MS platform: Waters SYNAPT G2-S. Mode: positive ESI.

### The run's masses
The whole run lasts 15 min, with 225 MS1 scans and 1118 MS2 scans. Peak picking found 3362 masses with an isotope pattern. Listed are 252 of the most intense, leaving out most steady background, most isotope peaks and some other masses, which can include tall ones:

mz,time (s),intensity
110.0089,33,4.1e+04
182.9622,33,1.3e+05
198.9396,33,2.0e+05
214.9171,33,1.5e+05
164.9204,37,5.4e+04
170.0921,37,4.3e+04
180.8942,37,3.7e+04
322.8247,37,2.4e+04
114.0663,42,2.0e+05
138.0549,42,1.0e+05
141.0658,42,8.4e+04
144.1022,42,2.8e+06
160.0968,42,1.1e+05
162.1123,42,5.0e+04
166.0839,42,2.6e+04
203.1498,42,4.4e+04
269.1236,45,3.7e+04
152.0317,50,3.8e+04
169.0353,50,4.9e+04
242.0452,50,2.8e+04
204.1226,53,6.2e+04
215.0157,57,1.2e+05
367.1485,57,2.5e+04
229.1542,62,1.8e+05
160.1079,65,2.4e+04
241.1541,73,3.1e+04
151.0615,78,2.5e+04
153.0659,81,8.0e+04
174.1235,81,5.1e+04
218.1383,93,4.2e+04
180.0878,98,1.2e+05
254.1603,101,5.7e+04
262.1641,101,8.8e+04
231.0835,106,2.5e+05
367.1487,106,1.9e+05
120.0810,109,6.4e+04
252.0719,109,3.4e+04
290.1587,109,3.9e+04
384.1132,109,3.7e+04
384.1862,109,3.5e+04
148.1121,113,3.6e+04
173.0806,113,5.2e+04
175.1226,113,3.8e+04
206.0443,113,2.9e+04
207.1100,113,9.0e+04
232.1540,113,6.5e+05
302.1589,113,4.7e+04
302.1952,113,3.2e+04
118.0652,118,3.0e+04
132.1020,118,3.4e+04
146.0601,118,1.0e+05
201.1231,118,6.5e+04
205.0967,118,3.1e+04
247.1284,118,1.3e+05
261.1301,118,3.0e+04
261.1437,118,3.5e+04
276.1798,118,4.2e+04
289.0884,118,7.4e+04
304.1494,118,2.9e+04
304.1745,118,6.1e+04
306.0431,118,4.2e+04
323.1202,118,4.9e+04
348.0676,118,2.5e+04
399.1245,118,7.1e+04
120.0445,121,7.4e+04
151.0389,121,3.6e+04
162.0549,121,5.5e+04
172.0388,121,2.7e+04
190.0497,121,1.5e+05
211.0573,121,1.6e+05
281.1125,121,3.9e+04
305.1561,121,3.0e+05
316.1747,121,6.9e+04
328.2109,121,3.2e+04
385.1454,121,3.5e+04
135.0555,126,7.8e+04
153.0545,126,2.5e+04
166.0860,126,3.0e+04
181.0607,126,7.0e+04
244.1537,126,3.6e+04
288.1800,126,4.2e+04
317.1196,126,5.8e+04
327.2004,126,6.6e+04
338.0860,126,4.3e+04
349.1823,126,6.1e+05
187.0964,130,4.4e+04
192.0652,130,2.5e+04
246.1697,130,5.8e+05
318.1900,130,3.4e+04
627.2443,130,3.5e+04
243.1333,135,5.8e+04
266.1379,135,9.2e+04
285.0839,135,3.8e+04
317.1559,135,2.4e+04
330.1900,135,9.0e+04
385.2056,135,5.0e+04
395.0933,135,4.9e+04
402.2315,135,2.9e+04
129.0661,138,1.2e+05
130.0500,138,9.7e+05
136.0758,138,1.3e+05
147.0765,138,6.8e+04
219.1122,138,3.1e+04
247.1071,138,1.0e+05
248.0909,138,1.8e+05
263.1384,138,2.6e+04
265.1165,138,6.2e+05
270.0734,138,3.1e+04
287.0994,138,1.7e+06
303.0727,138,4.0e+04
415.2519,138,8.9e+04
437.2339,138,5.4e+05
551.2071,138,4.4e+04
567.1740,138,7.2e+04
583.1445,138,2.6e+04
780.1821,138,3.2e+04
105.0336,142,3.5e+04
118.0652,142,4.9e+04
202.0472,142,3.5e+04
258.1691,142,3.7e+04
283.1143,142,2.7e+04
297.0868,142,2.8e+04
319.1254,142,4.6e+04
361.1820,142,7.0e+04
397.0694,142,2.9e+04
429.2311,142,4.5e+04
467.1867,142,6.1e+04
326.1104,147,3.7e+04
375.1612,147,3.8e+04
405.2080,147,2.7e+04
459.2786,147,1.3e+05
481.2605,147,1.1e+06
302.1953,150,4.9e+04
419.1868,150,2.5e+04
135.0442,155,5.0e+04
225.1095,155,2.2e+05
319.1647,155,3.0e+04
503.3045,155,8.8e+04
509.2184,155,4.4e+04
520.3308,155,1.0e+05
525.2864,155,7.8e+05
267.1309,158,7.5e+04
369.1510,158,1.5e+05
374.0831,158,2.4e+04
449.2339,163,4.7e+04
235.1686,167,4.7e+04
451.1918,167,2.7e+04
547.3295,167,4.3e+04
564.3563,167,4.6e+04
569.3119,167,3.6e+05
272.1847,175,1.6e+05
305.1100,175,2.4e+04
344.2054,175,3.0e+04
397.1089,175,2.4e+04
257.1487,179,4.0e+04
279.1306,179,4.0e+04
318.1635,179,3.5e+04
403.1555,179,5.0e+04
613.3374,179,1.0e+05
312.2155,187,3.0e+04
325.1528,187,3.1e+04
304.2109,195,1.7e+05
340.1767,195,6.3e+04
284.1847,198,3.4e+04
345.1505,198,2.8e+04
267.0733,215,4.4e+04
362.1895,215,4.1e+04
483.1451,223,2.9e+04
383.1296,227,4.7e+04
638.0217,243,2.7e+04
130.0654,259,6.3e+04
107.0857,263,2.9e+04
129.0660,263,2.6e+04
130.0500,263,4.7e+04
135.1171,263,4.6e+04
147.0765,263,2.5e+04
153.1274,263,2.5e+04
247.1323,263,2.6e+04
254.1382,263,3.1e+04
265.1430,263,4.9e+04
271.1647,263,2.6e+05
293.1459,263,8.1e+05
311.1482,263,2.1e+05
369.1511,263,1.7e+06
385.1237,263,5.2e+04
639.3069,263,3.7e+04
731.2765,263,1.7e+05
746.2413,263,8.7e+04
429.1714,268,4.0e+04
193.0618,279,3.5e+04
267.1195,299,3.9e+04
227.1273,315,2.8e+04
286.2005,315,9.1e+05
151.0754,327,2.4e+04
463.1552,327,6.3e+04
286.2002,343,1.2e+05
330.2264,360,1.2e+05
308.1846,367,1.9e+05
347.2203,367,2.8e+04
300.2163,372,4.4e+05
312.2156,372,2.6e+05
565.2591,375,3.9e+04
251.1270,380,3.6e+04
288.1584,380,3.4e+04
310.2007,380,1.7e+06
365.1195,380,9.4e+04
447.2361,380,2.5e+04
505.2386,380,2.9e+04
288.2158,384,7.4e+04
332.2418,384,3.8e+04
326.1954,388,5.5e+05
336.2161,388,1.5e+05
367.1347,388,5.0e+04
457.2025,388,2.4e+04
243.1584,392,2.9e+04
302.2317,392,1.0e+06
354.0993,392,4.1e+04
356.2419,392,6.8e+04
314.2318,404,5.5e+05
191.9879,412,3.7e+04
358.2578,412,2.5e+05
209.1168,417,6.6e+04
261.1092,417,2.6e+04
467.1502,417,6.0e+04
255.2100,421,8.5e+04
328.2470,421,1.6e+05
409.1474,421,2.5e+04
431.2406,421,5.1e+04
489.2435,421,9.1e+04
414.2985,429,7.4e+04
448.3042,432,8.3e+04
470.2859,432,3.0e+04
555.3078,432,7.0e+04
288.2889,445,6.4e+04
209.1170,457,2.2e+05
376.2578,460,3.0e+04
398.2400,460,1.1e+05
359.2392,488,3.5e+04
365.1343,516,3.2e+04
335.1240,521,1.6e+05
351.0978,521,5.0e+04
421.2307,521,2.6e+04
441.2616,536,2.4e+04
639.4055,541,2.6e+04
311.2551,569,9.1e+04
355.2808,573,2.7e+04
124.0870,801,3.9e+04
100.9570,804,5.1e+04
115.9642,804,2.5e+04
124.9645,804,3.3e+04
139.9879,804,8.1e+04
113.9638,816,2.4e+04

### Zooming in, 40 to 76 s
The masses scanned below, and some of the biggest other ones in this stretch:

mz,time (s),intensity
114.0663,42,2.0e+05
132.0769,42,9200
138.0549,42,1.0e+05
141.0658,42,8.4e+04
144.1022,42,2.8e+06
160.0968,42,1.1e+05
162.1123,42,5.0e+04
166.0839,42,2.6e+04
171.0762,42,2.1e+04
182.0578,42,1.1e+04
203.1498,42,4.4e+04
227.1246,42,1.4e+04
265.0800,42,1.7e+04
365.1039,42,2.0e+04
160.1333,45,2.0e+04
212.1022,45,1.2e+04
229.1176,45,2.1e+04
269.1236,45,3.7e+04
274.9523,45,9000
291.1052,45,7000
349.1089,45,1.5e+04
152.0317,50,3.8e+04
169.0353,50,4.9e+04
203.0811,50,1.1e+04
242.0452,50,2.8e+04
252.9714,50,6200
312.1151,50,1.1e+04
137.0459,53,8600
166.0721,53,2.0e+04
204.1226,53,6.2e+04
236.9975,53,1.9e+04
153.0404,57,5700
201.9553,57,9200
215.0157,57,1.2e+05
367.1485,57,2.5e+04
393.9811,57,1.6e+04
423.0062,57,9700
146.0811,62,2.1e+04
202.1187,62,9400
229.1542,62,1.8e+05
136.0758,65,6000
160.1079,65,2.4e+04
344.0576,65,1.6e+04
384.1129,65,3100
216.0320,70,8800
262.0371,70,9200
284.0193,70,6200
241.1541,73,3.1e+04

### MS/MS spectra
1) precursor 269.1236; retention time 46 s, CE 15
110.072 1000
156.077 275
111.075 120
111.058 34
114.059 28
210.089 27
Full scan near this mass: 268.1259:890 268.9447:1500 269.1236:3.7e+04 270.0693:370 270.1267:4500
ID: Level 3: C11H16N4O4 | [M+H]+ | N-Acetyl-L-carnosine or isomer | CC(=O)NCCC(=O)NC(Cc1cnc[nH]1)C(=O)O. Compound class: Organic acids and derivatives > Peptidomimetics.
Peak formulas, by exact mass: m/z 110.072 C5H8N3+ | m/z 156.077 C6H10N3O2+

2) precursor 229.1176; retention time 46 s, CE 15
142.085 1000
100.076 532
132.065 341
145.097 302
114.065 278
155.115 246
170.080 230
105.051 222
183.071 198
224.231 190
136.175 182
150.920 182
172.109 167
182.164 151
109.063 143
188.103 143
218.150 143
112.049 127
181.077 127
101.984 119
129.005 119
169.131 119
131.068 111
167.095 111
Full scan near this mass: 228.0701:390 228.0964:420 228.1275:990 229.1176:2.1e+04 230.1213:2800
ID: Likely formula C10H16N2O4 ([M+H]+, ion C10H17N2O4+). A better scan would help confirm this. (p = 0.79).
Peak formulas, by exact mass: m/z 100.076 C5H10NO+ | m/z 132.065 C5H10NO3+ (loss of C5H7NO) | m/z 142.085 C7H12NO2+ (loss of C3H5NO2) | m/z 145.097 C6H13N2O2+ (loss of C4H4O2) | m/z 170.080 C8H12NO3+ (loss of C2H5NO)

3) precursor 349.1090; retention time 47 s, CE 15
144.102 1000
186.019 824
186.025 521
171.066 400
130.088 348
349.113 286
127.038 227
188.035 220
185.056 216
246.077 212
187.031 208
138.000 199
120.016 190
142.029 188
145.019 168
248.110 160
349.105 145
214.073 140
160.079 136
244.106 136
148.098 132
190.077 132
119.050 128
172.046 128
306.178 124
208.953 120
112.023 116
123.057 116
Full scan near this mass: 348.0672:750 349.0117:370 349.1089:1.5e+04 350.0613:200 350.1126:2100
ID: Small ions: 130.088 C6H12NO2+. No formula scored well. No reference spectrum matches.

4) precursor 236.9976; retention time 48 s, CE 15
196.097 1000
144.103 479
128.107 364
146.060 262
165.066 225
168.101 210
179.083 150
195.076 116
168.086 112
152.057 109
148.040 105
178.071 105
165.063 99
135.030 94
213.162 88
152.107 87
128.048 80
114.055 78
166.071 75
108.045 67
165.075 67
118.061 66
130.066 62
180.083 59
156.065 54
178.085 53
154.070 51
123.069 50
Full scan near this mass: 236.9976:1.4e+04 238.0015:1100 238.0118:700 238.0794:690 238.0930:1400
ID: No formula scored well. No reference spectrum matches.

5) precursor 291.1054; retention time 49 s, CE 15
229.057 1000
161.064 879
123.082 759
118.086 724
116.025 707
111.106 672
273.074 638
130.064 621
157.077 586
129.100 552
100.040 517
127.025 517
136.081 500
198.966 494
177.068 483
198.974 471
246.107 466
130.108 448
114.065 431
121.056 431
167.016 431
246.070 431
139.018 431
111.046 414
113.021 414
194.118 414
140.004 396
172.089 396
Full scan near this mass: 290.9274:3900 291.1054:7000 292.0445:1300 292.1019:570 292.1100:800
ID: Comes out with scan 1, and together they fit one molecule, C11H16N4O4, as [M+H]+ there and [M+Na]+ here. The ion is then C11H16N4NaO4+.

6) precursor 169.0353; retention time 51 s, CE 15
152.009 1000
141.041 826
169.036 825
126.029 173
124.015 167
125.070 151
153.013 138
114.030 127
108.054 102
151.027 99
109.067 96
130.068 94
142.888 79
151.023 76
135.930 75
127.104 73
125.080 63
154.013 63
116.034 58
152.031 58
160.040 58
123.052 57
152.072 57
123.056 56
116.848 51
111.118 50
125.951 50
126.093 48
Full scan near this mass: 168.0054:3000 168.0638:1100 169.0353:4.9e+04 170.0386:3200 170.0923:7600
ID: [M+H]+ of C5H4N4O3; best candidate, uncertain: Uric acid, O=c1[nH]c(=O)c2[nH]c(O)nc2[nH]1. (p = 0.58).
Ranked candidates for C5H4N4O3 [M+H]+: Uric acid, O=c1[nH]c(=O)c2[nH]c(O)nc2[nH]1 0.58 | something else 0.42
Peak formulas, by exact mass: m/z 114.030 C3H4N3O2+ (loss of C2HNO) | m/z 124.015 C4H2N3O2+ (loss of CH3NO) | m/z 126.029 C4H4N3O2+ (loss of HNCO) | m/z 141.041 C4H5N4O2+ (loss of CO) | m/z 169.036 precursor

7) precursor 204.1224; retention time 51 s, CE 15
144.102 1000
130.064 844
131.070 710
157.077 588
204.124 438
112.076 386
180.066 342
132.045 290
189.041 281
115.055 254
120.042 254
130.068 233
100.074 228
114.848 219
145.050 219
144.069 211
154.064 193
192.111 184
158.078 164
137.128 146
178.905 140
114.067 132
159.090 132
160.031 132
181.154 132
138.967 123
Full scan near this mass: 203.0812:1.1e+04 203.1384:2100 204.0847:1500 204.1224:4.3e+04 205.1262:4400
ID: Tentative composition C9H18NO4+. (p = 0.86).
Peak formulas, by exact mass: m/z 112.076 C6H10NO+ (loss of C3H8O3) | m/z 115.055 C9H7+ | m/z 131.070 C6H11O3+ (loss of C3H7NO) | m/z 144.102 C7H14NO2+ (loss of C2H4O2) | m/z 145.050 C6H9O4+ (loss of C3H9N) | m/z 204.124 precursor

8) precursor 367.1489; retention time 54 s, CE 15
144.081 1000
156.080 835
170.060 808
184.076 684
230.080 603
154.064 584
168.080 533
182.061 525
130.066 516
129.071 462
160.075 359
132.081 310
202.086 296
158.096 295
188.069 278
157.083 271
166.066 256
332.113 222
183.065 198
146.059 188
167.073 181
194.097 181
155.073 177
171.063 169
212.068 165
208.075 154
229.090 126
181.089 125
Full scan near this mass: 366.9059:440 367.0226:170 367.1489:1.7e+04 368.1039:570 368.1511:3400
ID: The ion at 184.076 would be the monomer if this is a proton-bound dimer. Precursor loses H2O + NH3 to 332.113. Small ions: 158.096 C11H12N+, 144.081 C10H10N+, 132.081 C9H10N+, 130.066 C9H8N+, 129.071 C10H9+. Tentative formulas, best first: C17H23N2O7+, score 0.39. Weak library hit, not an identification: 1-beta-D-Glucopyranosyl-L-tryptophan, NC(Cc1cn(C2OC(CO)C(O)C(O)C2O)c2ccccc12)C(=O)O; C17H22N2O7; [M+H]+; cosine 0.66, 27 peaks.

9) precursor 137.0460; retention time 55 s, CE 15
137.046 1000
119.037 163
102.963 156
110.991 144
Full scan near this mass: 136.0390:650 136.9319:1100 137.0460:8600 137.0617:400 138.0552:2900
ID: Ion formula C5H5N4O+; adduct and structure open. A better scan would help confirm this.

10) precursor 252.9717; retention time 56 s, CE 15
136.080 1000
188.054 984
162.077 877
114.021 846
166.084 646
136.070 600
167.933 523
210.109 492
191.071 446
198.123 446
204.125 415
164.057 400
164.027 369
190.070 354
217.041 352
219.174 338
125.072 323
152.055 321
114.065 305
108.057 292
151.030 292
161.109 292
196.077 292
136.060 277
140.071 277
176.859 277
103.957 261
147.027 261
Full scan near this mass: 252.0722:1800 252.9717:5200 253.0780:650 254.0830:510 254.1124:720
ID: No formula scored well. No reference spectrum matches.

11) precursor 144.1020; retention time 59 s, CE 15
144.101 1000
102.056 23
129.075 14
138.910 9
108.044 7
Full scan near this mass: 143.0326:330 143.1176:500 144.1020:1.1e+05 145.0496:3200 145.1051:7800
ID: Ion formula C7H14NO2+; adduct and structure open.

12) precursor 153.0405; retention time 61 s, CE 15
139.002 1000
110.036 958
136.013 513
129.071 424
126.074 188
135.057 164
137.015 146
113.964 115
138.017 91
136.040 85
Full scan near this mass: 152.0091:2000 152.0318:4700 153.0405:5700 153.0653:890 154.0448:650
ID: Tentative composition C5H5N4O2+. Some main peaks are unassigned, so the spectrum may be mixed.

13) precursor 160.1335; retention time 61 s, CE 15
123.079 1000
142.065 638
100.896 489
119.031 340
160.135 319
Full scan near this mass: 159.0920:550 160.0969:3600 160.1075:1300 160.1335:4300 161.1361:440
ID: Tentative composition C8H18NO2+. The spectrum may be mixed.

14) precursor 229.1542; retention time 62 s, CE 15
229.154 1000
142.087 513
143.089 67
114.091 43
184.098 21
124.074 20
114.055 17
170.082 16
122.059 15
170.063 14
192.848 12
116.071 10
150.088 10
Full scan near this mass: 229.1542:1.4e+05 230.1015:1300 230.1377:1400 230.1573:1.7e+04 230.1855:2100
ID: [M]+ of C11H21N2O3; best candidate, uncertain: Tmap, CC(C(=O)N1CCCC1C(=O)[O-])[N+](C)(C)C. (p = 0.65).
Ranked candidates: Tmap, CC(C(=O)N1CCCC1C(=O)[O-])[N+](C)(C)C as [M]+ 0.65 | C[N+](C)(C)CCC(=O)N1CCCC1C(=O)O as [M]+ (in silico) 0.03 | something else 0.32
Peak formulas, by exact mass: m/z 114.091 C6H12NO+ | m/z 142.087 C7H12NO2+ (loss of C4H9NO) | m/z 184.098 C9H14NO3+ (loss of C2H7N) | m/z 229.154 precursor

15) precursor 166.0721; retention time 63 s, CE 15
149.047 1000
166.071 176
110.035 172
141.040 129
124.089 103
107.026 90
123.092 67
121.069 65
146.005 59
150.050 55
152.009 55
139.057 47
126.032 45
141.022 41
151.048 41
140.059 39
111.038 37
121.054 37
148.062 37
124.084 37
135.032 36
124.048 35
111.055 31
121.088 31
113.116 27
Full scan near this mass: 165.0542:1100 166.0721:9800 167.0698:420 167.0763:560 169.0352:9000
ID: Likely formula C6H7N5O ([M+H]+, ion C6H8N5O+). A better scan would help confirm this. (p = 0.82).
Ranked candidates for C6H7N5O [M+H]+: 1-Methylguanine, Cn1c(N)nc2nc[nH]c2c1=O 0.19 | O6-MeG, COc1nc(N)nc2nc[nH]c12 0.04 | Cn1c(=O)[nH]c2[nH]cnc2c1=N 0.04 | something else 0.73
Peak formulas, by exact mass: m/z 110.035 C4H4N3O+ (loss of C2H4N2) | m/z 149.047 C6H5N4O+ (loss of NH3) | m/z 166.071 precursor

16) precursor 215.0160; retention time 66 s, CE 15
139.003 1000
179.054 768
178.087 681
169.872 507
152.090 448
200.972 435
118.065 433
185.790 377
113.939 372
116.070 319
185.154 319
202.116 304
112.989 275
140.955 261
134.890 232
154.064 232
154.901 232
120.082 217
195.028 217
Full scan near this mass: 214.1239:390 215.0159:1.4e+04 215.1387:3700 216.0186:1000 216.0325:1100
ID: No formula scored well. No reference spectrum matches.

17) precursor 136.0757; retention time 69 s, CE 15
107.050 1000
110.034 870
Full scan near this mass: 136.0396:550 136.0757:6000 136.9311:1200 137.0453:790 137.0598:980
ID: Tentative composition C8H10NO+. A better scan would help confirm this. (p = 0.89).
Peak formulas, by exact mass: m/z 107.050 C7H7O+ (loss of CH3N)

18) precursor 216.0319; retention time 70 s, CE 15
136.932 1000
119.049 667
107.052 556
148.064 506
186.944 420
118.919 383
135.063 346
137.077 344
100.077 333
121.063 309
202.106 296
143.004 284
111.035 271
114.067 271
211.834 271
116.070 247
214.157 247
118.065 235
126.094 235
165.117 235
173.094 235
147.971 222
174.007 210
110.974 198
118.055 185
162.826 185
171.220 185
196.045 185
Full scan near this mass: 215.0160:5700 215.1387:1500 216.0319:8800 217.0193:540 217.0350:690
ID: Precursor loses C5H8 to 147.971, H3PO4 to 118.055. No formula scored well. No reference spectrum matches.

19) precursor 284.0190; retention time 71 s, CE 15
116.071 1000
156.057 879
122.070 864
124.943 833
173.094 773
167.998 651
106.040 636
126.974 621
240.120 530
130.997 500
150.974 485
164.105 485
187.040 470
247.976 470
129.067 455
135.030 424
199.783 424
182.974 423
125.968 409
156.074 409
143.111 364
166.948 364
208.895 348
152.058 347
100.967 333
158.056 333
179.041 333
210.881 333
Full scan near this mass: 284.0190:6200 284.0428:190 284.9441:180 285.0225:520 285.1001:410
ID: Ion formula C9H11NNaO6S+; adduct and structure open. Another ion of the same compound would help confirm this. Some main peaks are unassigned, so the spectrum may be mixed.

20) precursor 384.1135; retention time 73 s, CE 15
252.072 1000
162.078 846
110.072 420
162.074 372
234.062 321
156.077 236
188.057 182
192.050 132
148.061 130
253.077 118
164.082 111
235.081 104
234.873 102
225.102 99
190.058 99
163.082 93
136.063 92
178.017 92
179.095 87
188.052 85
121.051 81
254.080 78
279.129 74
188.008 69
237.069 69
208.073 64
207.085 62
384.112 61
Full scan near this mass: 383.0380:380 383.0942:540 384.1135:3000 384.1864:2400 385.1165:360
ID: [M+H]+ of C14H17N5O8; best candidate, uncertain: S-N6-succinyladenosine, O=C(O)CC(Nc1ncnc2c1ncn2C1OC(CO)C(O)C1O)C(=O)O. (p = 0.57) The spectrum may be mixed.
Ranked candidates for C14H17N5O8 [M+H]+: S-N6-succinyladenosine, O=C(O)CC(Nc1ncnc2c1ncn2C1OC(CO)C(O)C1O)C(=O)O 0.57 | something else 0.43
Peak formulas, by exact mass: m/z 110.072 C5H8N3+ | m/z 121.051 C5H5N4+ | m/z 156.077 C6H10N3O2+ | m/z 162.078 C7H8N5+ | m/z 192.050 C6H10NO6+ | m/z 208.073 C9H10N3O3+ | m/z 384.112 precursor

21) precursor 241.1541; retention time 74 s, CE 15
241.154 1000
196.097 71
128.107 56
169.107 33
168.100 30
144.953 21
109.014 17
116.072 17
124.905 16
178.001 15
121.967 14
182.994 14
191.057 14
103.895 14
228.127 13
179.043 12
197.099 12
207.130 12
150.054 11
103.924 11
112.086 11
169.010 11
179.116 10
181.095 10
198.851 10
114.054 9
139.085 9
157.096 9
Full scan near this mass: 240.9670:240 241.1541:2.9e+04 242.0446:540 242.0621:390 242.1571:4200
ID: Ion formula C12H21N2O3+; adduct and structure open. A better scan would help confirm this.

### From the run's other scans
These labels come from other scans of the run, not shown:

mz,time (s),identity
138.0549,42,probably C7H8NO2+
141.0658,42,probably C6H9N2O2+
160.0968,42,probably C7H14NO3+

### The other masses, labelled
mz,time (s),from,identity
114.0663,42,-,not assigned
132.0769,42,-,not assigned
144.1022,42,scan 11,probably C7H14NO2+
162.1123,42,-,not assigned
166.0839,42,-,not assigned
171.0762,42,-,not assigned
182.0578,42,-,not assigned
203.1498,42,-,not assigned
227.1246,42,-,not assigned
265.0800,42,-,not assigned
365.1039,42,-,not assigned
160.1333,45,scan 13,tentatively C8H18NO2+ (the spectrum may be mixed)
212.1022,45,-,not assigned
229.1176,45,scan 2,probably C10H16N2O4 [M+H]+
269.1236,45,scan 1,"tentatively N-Acetyl-L-carnosine or an isomer, C11H16N4O4 [M+H]+"
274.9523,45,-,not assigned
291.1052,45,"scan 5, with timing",probably [M+Na]+ of the molecule that gives 269.1236 (tentatively N-Acetyl-L-carnosine or an isomer)
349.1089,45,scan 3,not assigned
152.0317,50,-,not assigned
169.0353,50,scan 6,"tentatively Uric acid, C5H4N4O3 [M+H]+"
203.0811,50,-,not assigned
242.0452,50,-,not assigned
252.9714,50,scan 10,not assigned
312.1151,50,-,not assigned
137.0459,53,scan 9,probably C5H5N4O+
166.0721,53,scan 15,probably C6H7N5O [M+H]+
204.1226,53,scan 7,tentatively C9H18NO4+
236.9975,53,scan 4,not assigned
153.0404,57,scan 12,tentatively C5H5N4O2+ (the spectrum may be mixed)
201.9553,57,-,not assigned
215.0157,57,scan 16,not assigned
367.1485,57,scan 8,not assigned
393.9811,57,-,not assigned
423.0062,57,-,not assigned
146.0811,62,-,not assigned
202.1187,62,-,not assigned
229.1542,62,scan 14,"tentatively Tmap, C11H21N2O3 [M]+"
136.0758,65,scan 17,tentatively C8H10NO+
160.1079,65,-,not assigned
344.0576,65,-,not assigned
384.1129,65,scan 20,"tentatively S-N6-succinyladenosine, C14H17N5O8 [M+H]+ (the spectrum may be mixed)"
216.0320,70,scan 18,not assigned
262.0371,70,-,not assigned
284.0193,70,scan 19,probably C9H11NNaO6S+ (the spectrum may be mixed)
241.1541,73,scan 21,probably C12H21N2O3+

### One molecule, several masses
- At 45 s, 2 masses probably come from one molecule, tentatively N-Acetyl-L-carnosine or an isomer (C11H16N4O4): 269.1236 [M+H]+ and 291.1052 [M+Na]+.